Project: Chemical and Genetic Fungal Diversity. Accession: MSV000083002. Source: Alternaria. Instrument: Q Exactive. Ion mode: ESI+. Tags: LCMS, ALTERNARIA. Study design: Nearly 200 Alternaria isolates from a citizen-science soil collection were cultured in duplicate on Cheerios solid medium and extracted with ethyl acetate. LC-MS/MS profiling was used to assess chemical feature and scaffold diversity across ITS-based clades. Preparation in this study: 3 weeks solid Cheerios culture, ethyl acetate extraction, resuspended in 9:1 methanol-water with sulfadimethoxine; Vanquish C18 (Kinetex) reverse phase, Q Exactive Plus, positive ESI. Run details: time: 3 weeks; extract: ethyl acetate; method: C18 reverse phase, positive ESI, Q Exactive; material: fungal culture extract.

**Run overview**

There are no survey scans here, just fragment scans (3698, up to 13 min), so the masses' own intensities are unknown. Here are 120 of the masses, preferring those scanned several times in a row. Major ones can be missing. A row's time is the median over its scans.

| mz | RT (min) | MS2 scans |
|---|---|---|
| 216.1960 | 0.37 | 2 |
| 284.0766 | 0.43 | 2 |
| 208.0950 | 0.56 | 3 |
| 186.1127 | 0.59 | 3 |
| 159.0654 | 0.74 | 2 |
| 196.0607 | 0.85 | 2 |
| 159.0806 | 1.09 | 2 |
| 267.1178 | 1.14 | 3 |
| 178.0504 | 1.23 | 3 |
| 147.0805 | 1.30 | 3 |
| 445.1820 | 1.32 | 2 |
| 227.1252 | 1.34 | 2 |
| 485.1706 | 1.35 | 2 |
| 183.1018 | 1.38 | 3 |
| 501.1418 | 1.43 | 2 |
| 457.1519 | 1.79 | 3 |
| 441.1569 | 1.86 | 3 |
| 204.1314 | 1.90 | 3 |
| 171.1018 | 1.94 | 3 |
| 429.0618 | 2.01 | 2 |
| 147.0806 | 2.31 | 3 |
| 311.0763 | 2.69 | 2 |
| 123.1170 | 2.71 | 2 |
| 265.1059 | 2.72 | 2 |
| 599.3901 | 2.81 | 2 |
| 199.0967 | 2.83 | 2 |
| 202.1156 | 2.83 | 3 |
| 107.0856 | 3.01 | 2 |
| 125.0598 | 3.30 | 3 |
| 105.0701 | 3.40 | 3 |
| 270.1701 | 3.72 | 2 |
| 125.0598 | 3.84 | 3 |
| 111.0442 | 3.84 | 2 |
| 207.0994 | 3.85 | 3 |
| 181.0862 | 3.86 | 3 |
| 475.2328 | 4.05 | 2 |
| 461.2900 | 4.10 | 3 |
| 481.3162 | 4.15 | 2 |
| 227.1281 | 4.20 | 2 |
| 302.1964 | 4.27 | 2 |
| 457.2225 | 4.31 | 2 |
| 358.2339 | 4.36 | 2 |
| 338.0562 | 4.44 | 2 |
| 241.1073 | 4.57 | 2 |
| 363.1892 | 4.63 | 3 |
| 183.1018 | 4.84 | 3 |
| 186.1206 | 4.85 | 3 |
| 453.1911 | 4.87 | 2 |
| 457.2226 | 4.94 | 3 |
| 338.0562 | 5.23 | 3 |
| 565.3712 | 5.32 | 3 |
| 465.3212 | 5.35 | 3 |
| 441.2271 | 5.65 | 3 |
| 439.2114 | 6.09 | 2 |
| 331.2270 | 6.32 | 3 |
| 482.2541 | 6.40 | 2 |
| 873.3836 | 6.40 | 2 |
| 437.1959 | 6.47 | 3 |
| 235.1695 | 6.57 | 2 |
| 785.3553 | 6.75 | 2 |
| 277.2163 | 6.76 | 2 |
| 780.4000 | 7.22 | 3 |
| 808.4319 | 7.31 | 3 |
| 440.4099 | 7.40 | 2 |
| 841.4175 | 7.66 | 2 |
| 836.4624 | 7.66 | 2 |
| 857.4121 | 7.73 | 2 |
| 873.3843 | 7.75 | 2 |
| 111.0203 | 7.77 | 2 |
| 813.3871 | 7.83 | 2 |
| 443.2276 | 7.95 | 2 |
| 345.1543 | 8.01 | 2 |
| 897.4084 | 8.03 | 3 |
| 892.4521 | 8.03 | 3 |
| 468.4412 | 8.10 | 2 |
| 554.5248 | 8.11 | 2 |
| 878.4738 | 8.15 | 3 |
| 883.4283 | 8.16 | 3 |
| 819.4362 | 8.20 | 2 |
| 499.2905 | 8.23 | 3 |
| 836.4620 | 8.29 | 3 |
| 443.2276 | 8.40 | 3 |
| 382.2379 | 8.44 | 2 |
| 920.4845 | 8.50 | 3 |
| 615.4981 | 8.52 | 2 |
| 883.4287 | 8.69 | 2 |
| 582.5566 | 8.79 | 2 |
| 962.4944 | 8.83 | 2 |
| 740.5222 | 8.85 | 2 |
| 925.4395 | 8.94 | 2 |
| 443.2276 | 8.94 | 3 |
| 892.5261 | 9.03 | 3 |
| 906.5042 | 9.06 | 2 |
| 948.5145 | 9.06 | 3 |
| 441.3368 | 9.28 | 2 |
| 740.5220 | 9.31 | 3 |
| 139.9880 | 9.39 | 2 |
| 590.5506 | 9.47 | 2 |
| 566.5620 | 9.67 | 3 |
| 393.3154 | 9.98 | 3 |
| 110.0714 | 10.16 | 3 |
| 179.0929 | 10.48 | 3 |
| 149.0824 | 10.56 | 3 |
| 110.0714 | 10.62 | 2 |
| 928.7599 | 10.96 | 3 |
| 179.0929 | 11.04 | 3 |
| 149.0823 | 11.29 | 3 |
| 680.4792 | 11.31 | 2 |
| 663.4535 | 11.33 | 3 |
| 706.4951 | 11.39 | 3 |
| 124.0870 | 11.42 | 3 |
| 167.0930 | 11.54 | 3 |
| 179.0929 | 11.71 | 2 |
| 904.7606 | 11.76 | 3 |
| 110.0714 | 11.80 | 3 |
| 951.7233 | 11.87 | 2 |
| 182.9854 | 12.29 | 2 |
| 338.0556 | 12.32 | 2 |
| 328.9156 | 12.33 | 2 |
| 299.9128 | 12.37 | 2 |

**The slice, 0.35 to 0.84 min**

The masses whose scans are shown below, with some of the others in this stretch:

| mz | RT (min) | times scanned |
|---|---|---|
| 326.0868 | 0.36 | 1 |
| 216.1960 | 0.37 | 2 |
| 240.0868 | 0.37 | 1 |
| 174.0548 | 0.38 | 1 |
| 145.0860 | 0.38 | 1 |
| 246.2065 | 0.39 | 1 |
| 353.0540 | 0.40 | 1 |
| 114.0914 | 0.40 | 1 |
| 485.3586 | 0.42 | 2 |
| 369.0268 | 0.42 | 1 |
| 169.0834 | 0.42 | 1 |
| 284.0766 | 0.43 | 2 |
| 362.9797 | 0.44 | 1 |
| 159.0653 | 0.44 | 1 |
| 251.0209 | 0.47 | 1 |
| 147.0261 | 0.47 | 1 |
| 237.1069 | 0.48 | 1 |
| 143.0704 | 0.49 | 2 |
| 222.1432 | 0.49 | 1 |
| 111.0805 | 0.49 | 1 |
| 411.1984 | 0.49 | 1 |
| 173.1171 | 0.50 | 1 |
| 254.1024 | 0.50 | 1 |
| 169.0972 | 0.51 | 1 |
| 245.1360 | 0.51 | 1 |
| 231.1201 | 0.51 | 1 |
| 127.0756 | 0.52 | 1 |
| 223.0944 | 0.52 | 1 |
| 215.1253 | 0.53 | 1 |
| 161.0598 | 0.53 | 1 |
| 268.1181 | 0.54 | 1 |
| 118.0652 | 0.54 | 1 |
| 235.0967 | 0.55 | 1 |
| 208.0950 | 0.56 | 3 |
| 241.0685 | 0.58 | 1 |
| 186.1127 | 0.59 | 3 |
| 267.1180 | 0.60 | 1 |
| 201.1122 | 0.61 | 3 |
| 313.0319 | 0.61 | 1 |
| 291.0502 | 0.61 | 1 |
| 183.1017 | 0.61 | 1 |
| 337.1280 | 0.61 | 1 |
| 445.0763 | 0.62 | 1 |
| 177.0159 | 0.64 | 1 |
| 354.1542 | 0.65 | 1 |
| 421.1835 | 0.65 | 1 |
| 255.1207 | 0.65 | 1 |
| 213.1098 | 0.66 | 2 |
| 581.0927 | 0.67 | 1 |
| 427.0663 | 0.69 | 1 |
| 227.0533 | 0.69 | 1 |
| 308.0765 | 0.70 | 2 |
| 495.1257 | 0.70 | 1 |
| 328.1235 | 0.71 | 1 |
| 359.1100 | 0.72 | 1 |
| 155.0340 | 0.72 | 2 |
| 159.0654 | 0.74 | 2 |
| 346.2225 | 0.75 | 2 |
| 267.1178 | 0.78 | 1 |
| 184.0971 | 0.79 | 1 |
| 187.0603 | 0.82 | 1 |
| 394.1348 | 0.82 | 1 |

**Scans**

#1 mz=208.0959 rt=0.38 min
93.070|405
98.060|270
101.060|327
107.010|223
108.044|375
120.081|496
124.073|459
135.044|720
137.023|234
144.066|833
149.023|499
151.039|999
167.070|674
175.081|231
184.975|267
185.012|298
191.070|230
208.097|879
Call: Precursor loses NH3 to 191.070, C3H9N to 149.023. By mass alone: 167.070 C9H11O3+, 144.066 C6H10NO3+, 120.081 C8H10N+, 108.044 C6H6NO+, 101.060 C5H9O2+, 98.060 C5H8NO+, 93.070 C7H9+. Possible markers: 120.081 (phenylalanine immonium). No confident formula. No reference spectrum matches.

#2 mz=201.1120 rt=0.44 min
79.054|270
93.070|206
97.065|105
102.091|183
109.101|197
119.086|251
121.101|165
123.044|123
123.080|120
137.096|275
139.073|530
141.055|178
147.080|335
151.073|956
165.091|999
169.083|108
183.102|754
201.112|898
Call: Composition C10H17O4+; not identified further.
Fragment ions:
- 79.054 = C6H7+
- 93.070 = C7H9+
- 97.065 = C6H9O+
- 109.101 = C8H13+ (loss of C2H4O4)
- 119.086 = C9H11+
- 123.044 = C7H7O2+
- 123.080 = C8H11O+ (loss of C2H6O3)
- 137.096 = C9H13O+ (loss of CH2O2 + H2O)
- 141.055 = C7H9O3+ (loss of C3H8O)
- 147.080 = C10H11O+ (loss of 3 H2O)
- 165.091 = C10H13O2+ (loss of 2 H2O)
- 183.102 = C10H15O3+ (loss of H2O)
- 201.112 = C10H17O4+ (precursor)

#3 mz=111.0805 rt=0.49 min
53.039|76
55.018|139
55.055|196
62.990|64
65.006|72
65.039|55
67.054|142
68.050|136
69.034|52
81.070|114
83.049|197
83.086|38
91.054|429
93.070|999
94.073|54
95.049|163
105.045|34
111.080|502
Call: Composition C7H11O+; not identified further.
Fragment ions:
- 53.039 = C4H5+ (loss of C3H6O)
- 55.018 = C3H3O+ (loss of C4H8)
- 55.055 = C4H7+ (loss of C3H4O)
- 65.039 = C5H5+ (loss of C2H6O)
- 67.054 = C5H7+ (loss of C2H4O)
- 69.034 = C4H5O+ (loss of C3H6)
- 81.070 = C6H9+ (loss of CH2O)
- 83.049 = C5H7O+ (loss of C2H4)
- 93.070 = C7H9+ (loss of H2O)
- 95.049 = C6H7O+ (loss of CH4)
- 111.080 = C7H11O+ (precursor)

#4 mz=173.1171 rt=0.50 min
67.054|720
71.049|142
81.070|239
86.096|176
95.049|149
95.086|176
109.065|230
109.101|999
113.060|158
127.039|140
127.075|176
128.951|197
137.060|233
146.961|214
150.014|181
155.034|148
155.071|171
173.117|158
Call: Precursor loses C2H6O to 127.075, CH2O2 + H2O to 109.101. By mass alone: 127.075 C7H11O2+, 113.060 C6H9O2+, 109.101 C8H13+, 95.086 C7H11+, 81.070 C6H9+, 71.049 C4H7O+, 67.054 C5H7+. No confident formula. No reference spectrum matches.

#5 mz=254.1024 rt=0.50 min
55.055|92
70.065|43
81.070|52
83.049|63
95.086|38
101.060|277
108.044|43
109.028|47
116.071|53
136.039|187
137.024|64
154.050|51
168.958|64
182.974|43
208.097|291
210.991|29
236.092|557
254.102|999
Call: Composition C12H16NO5+; not identified further.
Fragment ions:
- 55.055 = C4H7+
- 70.065 = C4H8N+
- 81.070 = C6H9+
- 83.049 = C5H7O+
- 95.086 = C7H11+
- 101.060 = C5H9O2+
- 108.044 = C6H6NO+
- 109.028 = C6H5O2+
- 116.071 = C5H10NO2+
- 136.039 = C7H6NO2+
- 137.024 = C7H5O3+
- 154.050 = C7H8NO3+
- 208.097 = C11H14NO3+ (loss of CH2O2)
- 236.092 = C12H14NO4+ (loss of H2O)
- 254.102 = C12H16NO5+ (precursor)

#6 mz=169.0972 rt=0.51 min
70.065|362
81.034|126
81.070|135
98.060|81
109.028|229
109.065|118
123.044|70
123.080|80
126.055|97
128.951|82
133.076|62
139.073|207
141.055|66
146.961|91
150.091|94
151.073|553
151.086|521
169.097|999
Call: Best ion formula, uncertain: C8H13N2O2+.
Fragment ions:
- 70.065 = C4H8N+ (loss of C4H5NO2)
- 81.034 = C5H5O+ (loss of C3H8N2O)
- 81.070 = C6H9+ (loss of C2H4N2O2)
- 98.060 = C5H8NO+ (loss of C3H5NO)
- 109.028 = C6H5O2+ (loss of C2H8N2)
- 109.065 = C7H9O+ (loss of CH4N2O)
- 123.044 = C7H7O2+ (loss of CH6N2)
- 126.055 = C6H8NO2+ (loss of C2H5N)
- 133.076 = C8H9N2+ (loss of 2 H2O)
- 151.086 = C8H11N2O+ (loss of H2O)
- 169.097 = C8H13N2O2+ (precursor)

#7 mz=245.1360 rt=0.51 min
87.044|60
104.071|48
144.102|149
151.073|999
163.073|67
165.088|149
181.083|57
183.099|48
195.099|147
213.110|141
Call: Best ion formula, uncertain: C8H17N6O3+. This scan alone may not settle the call.
Fragment ions:
- 87.044 = C4H7O2+
- 104.071 = C4H10NO2+
- 163.073 = C6H7N6+
- 165.088 = C6H9N6+
- 181.083 = C6H9N6O+
- 183.099 = C6H11N6O+ (loss of C2H6O2)
- 195.099 = C7H11N6O+
- 213.110 = C7H13N6O2+ (loss of CH4O)
Candidates for C8H16N6O3 [M+H]+, with the chance of each:
- COCNc1nc(NCO)nc(NCOC)n1 (25%)
- COCN(COC)c1nc(N)nc(NCO)n1 (11%)
- something else (64%)

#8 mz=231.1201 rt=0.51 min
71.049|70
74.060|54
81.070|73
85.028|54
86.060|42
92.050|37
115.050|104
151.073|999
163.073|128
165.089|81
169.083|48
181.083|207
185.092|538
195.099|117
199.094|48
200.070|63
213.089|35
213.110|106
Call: Precursor loses H2O to 213.110, 2 H2O to 195.099. By mass alone: 81.070 C6H9+, 74.060 C3H8NO+. No confident formula. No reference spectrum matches.

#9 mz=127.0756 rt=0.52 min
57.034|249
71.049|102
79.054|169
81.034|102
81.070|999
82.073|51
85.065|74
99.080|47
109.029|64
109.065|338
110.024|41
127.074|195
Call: Composition C7H11O2+; not identified further.
Fragment ions:
- 57.034 = C3H5O+ (loss of C4H6O)
- 71.049 = C4H7O+ (loss of C3H4O)
- 79.054 = C6H7+ (loss of CH4O2)
- 81.034 = C5H5O+ (loss of C2H6O)
- 81.070 = C6H9+ (loss of CH2O2)
- 85.065 = C5H9O+ (loss of C2H2O)
- 99.080 = C6H11O+ (loss of CO)
- 109.065 = C7H9O+ (loss of H2O)

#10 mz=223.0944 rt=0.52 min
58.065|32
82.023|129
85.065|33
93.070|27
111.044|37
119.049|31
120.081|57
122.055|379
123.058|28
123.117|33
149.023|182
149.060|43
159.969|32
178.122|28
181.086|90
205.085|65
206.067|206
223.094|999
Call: Precursor loses NH3 to 206.067. By mass alone: 123.117 C9H15+, 120.081 C8H10N+, 111.044 C6H7O2+, 93.070 C7H9+, 85.065 C5H9O+, 58.065 C3H8N+. Possible markers: 120.081 (phenylalanine immonium). No confident formula. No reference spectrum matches.

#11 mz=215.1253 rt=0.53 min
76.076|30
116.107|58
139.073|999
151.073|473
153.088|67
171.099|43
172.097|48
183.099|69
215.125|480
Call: Tentatively 2-N,4-N-bis(methoxymethyl)-1,3,5-triazine-2,4,6-triamine, COCNc1nc(N)nc(NCOC)n1 (C7H14N6O2, [M+H]+). Class: Triazines.
Fragment ions:
- 183.099 = C6H11N6O+ (loss of CH4O)
- 215.125 = C7H15N6O2+ (precursor)
Candidates for C7H14N6O2 [M+H]+, with the chance of each:
- 2-N,4-N-bis(methoxymethyl)-1,3,5-triazine-2,4,6-triamine, COCNc1nc(N)nc(NCOC)n1 (67%)
- 2-N,2-N-bis(methoxymethyl)-1,3,5-triazine-2,4,6-triamine, COCN(COC)c1nc(N)nc(N)n1 (10%)
- something else (23%)

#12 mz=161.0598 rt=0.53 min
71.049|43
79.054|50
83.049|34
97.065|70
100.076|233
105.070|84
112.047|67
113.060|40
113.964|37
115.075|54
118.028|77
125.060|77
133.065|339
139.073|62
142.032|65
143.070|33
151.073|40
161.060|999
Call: Composition C10H9O2+; not identified further. May be an in-source fragment.

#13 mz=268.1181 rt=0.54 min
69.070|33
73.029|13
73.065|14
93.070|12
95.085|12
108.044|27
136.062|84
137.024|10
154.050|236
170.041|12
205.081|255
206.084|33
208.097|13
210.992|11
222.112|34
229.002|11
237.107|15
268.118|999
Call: Composition C13H18NO5+; not identified further. Another ion of the same compound would help confirm this.

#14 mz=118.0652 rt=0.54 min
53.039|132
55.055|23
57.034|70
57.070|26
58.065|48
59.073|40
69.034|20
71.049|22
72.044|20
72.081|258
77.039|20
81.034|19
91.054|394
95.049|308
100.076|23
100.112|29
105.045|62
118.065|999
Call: Best ion formula, uncertain: C8H8N+.

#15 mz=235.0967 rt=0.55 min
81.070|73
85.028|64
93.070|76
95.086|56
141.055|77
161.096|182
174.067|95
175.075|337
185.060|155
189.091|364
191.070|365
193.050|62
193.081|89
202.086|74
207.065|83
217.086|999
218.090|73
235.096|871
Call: Ion C13H15O4+, likely [M+H]+ of C13H14O4; structure open.
Fragment ions:
- 81.070 = C6H9+
- 85.028 = C4H5O2+
- 93.070 = C7H9+
- 95.086 = C7H11+
- 141.055 = C7H9O3+ (loss of C6H6O)
- 161.096 = C11H13O+ (loss of C2H2O3)
- 175.075 = C11H11O2+ (loss of C2H4O2)
- 185.060 = C12H9O2+
- 189.091 = C12H13O2+ (loss of CH2O2)
- 191.070 = C11H11O3+ (loss of C2H4O)
- 193.050 = C10H9O4+ (loss of C3H6)
- 207.065 = C11H11O4+ (loss of C2H4)
- 217.086 = C13H13O3+ (loss of H2O)
- 235.096 = C13H15O4+ (precursor)

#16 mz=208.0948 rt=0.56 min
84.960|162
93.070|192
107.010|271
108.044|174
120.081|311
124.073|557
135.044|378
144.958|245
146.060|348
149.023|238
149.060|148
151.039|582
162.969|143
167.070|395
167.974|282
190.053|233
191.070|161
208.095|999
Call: Ion C9H15NNaO3+, likely [M+Na]+ of C9H15NO3; structure open. Another ion of the same compound would help confirm this.
Fragment ions:
- 93.070 = C7H9+
- 107.010 = C4H4NaO2+
- 108.044 = C6H6NO+
- 120.081 = C8H10N+
- 124.073 = C5H11NNaO+ (loss of C4H4O2)
- 135.044 = C8H7O2+
- 149.060 = C9H9O2+
- 167.070 = C9H11O3+
- 208.095 = C9H15NNaO3+ (precursor)

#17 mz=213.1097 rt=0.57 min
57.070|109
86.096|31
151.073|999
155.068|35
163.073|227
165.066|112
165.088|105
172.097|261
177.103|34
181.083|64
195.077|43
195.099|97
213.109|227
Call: By mass alone: 172.097 C8H14NO3+, 57.070 C4H9+. Formula candidates: C9H18NaO4+, score 0.12. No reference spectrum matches.

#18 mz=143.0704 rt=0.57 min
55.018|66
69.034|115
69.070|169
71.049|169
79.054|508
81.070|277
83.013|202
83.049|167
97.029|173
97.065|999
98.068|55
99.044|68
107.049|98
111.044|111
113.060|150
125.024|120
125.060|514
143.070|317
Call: Ion C7H11O3+, likely [M+H]+ of C7H10O3; structure open.
Fragment ions:
- 55.018 = C3H3O+ (loss of C4H8O2)
- 69.034 = C4H5O+ (loss of C3H6O2)
- 69.070 = C5H9+ (loss of C2H2O3)
- 71.049 = C4H7O+ (loss of C3H4O2)
- 79.054 = C6H7+ (loss of CH2O2 + H2O)
- 81.070 = C6H9+ (loss of CH2O3)
- 83.013 = C4H3O2+ (loss of C3H8O)
- 83.049 = C5H7O+ (loss of C2H4O2)
- 97.029 = C5H5O2+ (loss of C2H6O)
- 97.065 = C6H9O+ (loss of CH2O2)
- 99.044 = C5H7O2+ (loss of C2H4O)
- 107.049 = C7H7O+ (loss of 2 H2O)
- 111.044 = C6H7O2+ (loss of CH4O)
- 113.060 = C6H9O2+ (loss of CH2O)
- 125.060 = C7H9O2+ (loss of H2O)
- 143.070 = C7H11O3+ (precursor)

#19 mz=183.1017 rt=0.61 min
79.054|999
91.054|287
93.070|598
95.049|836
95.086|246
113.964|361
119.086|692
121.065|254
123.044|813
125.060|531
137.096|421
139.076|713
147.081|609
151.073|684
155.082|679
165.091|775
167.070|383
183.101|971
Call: Composition C10H15O3+; not identified further.
Fragment ions:
- 79.054 = C6H7+
- 91.054 = C7H7+ (loss of C3H8O3)
- 93.070 = C7H9+ (loss of C3H6O3)
- 95.049 = C6H7O+ (loss of C4H8O2)
- 95.086 = C7H11+ (loss of C3H4O3)
- 119.086 = C9H11+ (loss of CH2O2 + H2O)
- 121.065 = C8H9O+ (loss of C2H6O2)
- 123.044 = C7H7O2+ (loss of C3H8O)
- 125.060 = C7H9O2+ (loss of C3H6O)
- 137.096 = C9H13O+ (loss of CH2O2)
- 139.076 = C8H11O2+ (loss of C2H4O)
- 147.081 = C10H11O+ (loss of 2 H2O)
- 165.091 = C10H13O2+ (loss of H2O)
- 167.070 = C9H11O3+ (loss of CH4)
- 183.101 = C10H15O3+ (precursor)

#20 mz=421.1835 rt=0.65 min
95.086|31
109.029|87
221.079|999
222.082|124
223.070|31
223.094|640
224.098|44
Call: Ion C20H30NaO8+, likely [M+Na]+ of C20H30O8; structure open. Class: Macrolides and analogues.
Fragment ions:
- 109.029 = C6H5O2+
- 221.079 = C10H14NaO4+
- 223.094 = C10H16NaO4+
Candidates for C20H30O8 [M+Na]+, with the chance of each:
- CC(O)CC1CCC(=O)C=CC(=O)OC(CC(C)O)CCC(O)C=CC(=O)O1 (in silico) (17%)
- something else (83%)

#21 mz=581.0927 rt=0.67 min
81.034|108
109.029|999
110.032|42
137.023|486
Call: The ion is best explained as C28H21O14+.
Fragment ions:
- 81.034 = C5H5O+
- 109.029 = C6H5O2+
- 137.023 = C7H5O3+

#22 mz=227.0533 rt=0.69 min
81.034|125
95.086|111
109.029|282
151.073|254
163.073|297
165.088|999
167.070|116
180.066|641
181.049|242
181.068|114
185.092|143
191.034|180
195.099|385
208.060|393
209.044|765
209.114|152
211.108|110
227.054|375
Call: Best ion formula, uncertain: C8H12NaO6+. Another ion of the same compound would help confirm this.

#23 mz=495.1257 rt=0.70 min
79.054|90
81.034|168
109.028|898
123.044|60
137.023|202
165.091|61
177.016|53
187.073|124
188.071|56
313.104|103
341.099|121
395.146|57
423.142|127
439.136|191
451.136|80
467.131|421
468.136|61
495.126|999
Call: Ion C24H24NaO10+, likely [M+Na]+ of C24H24O10; structure open.
Fragment ions:
- 79.054 = C6H7+
- 81.034 = C5H5O+
- 109.028 = C6H5O2+
- 123.044 = C7H7O2+
- 137.023 = C7H5O3+
- 165.091 = C10H13O2+
- 177.016 = C7H6NaO4+
- 187.073 = C10H12NaO2+
- 313.104 = C16H18NaO5+
- 341.099 = C17H18NaO6+
- 395.146 = C21H24NaO6+ (loss of C3O4)
- 423.142 = C22H24NaO7+ (loss of C2O3)
- 439.136 = C22H24NaO8+ (loss of C2O2)
- 451.136 = C23H24NaO8+ (loss of CO2)
- 467.131 = C23H24NaO9+ (loss of CO)
- 495.126 = C24H24NaO10+ (precursor)

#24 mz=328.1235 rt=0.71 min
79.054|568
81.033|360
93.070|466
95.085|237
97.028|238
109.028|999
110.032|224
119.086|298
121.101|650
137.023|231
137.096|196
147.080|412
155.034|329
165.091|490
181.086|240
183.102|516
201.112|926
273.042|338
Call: Formula candidates: C11H22NO10+, score 0.72. Top candidate: [M+NH4]+ of C11H18O10. If C11H22NO10+: peaks explained: 201.112 C10H17O4+, 183.102 C10H15O3+, 181.086 C10H13O3+, 165.091 C10H13O2+, 155.034 C7H7O4+, 147.080 C10H11O+, 137.096 C9H13O+, 137.023 C7H5O3+, 119.086 C9H11+, 109.028 C6H5O2+, 97.028 C5H5O2+, 95.085 C7H11+, 93.070 C7H9+, 81.033 C5H5O+, 79.054 C6H7+. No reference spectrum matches.

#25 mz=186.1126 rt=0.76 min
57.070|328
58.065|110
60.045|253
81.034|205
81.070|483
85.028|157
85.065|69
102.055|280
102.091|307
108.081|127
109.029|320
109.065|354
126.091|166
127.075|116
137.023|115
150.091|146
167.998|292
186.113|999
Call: This mass peaks at the same time as that of scan 16, and the two masses fit one molecule, C9H15NO3, as [M+Na]+ there and [M+H]+ here. So this ion is probably C9H16NO3+.
Fragment ions:
- 57.070 = C4H9+
- 58.065 = C3H8N+
- 60.045 = C2H6NO+
- 81.034 = C5H5O+
- 81.070 = C6H9+
- 85.028 = C4H5O2+
- 85.065 = C5H9O+
- 102.055 = C4H8NO2+ (loss of C5H8O)
- 102.091 = C5H12NO+ (loss of C4H4O2)
- 108.081 = C7H10N+ (loss of C2H6O3)
- 109.029 = C6H5O2+
- 109.065 = C7H9O+ (loss of C2H7NO2)
- 126.091 = C7H12NO+ (loss of C2H4O2)
- 127.075 = C7H11O2+ (loss of C2H5NO)
- 150.091 = C9H12NO+ (loss of 2 H2O)
- 186.113 = C9H16NO3+ (precursor)

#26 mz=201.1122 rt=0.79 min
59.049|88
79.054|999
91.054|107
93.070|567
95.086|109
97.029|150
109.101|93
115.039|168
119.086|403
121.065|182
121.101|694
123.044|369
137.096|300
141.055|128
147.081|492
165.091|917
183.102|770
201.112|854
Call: Composition C10H17O4+; not identified further.
Fragment ions:
- 59.049 = C3H7O+
- 79.054 = C6H7+
- 91.054 = C7H7+
- 93.070 = C7H9+
- 95.086 = C7H11+
- 97.029 = C5H5O2+
- 109.101 = C8H13+ (loss of C2H4O4)
- 115.039 = C5H7O3+ (loss of C5H10O)
- 119.086 = C9H11+
- 121.065 = C8H9O+
- 123.044 = C7H7O2+
- 137.096 = C9H13O+ (loss of CH2O2 + H2O)
- 141.055 = C7H9O3+ (loss of C3H8O)
- 147.081 = C10H11O+ (loss of 3 H2O)
- 165.091 = C10H13O2+ (loss of 2 H2O)
- 183.102 = C10H15O3+ (loss of H2O)
- 201.112 = C10H17O4+ (precursor)

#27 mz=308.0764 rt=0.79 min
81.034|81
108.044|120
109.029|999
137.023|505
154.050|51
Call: Composition C14H14NO7+; not identified further.
Fragment ions:
- 81.034 = C5H5O+
- 108.044 = C6H6NO+
- 109.029 = C6H5O2+
- 137.023 = C7H5O3+
- 154.050 = C7H8NO3+

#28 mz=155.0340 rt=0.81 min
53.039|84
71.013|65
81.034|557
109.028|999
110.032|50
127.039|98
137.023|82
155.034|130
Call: Composition C7H7O4+; not identified further.
Fragment ions:
- 53.039 = C4H5+
- 71.013 = C3H3O2+ (loss of C4H4O2)
- 81.034 = C5H5O+ (loss of C2H2O3)
- 109.028 = C6H5O2+ (loss of CH2O2)
- 127.039 = C6H7O3+ (loss of CO)
- 137.023 = C7H5O3+ (loss of H2O)
- 155.034 = C7H7O4+ (precursor)

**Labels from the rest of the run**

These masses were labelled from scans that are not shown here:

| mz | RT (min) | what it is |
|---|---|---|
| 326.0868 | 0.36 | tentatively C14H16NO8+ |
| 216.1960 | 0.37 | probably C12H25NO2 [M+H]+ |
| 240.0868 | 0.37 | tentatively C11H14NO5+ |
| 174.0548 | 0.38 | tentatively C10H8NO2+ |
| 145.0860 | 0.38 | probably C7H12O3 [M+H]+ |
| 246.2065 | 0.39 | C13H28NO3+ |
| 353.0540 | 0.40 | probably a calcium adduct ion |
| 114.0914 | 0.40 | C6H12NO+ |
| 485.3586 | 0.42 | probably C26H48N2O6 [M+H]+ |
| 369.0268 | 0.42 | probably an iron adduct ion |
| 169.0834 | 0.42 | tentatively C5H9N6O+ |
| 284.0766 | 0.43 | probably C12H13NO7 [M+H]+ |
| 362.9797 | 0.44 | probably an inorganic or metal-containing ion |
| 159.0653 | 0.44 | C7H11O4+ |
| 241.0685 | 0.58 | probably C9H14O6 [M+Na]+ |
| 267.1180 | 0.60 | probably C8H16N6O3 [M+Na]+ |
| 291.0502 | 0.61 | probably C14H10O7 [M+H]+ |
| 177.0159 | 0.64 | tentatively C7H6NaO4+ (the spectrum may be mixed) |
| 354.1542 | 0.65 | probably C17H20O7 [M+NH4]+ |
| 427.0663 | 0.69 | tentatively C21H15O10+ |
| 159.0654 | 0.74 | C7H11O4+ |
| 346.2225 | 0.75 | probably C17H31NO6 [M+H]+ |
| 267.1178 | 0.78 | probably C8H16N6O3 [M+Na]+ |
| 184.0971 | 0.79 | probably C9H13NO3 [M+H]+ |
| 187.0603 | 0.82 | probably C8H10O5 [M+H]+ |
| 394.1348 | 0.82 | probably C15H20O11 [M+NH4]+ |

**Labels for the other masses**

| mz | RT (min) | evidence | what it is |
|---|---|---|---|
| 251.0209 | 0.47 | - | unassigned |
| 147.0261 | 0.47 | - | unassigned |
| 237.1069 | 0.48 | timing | probably [M+Na]+ of the molecule that gives 215.1253 (C7H14N6O2), usually a lab contaminant |
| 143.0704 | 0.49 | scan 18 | probably C7H10O3 [M+H]+ |
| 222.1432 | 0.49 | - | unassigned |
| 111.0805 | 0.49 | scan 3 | C7H11O+ |
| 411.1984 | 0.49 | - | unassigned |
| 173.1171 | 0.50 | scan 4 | unassigned |
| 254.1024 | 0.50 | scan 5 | C12H16NO5+ |
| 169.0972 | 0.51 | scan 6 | tentatively C8H13N2O2+ |
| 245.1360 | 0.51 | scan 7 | tentatively C8H17N6O3+ |
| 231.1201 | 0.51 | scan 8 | unassigned |
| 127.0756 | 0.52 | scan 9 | C7H11O2+ |
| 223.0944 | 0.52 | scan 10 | unassigned |
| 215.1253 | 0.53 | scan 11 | tentatively 2-N,4-N-bis(methoxymethyl)-1,3,5-triazine-2,4,6-triamine, C7H14N6O2 [M+H]+, usually a lab contaminant |
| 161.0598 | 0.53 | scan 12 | probably C10H9O2+ |
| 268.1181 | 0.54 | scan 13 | probably C13H18NO5+ |
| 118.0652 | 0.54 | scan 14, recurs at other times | tentatively C8H8N+ (perhaps background, or a peak's tail) |
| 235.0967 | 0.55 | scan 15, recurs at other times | probably C13H14O4 [M+H]+ (perhaps background, or a peak's tail) |
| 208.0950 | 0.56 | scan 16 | probably C9H15NO3 [M+Na]+ |
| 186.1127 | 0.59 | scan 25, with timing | probably [M+H]+ of the molecule that gives 208.0950 (C9H15NO3) |
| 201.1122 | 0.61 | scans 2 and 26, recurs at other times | C10H17O4+ (perhaps background, or a peak's tail) |
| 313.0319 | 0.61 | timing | probably [M+Na]+ of the molecule that gives 291.0502 (C14H10O7) |
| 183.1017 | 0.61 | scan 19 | C10H15O3+ |
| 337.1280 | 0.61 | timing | probably [M+H]+ of the molecule that gives 354.1542 (C17H20O7) |
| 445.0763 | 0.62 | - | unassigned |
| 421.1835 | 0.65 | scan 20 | probably C20H30O8 [M+Na]+ |
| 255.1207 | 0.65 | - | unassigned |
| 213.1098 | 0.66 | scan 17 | unassigned |
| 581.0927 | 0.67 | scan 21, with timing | probably [2M+H]+ of the molecule that gives 291.0502 (C14H10O7) |
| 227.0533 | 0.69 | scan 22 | tentatively C8H12NaO6+ |
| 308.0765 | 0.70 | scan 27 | C14H14NO7+ |
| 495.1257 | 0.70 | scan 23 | probably C24H24O10 [M+Na]+ |
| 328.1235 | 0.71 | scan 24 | unassigned |
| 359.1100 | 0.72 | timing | probably [M+Na]+ of the molecule that gives 354.1542 (C17H20O7) |
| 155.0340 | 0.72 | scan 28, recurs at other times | C7H7O4+ (perhaps background, or a peak's tail) |

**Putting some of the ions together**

- At 0.53 min, 2 masses probably come from one molecule, tentatively 2-N,4-N-bis(methoxymethyl)-1,3,5-triazine-2,4,6-triamine (C7H14N6O2), usually a lab contaminant: 215.1253 [M+H]+ and 237.1069 [M+Na]+.
- At 0.56 min, 2 masses probably come from one molecule, C9H15NO3: 208.0950 [M+Na]+ and 186.1127 [M+H]+.
- At 0.61 min, 3 masses probably come from one molecule, C14H10O7: 291.0502 [M+H]+, 313.0319 [M+Na]+ and 581.0927 [2M+H]+.
- At 0.65 min, 3 masses probably come from one molecule, C17H20O7: 354.1542 [M+NH4]+, 337.1280 [M+H]+ and 359.1100 [M+Na]+.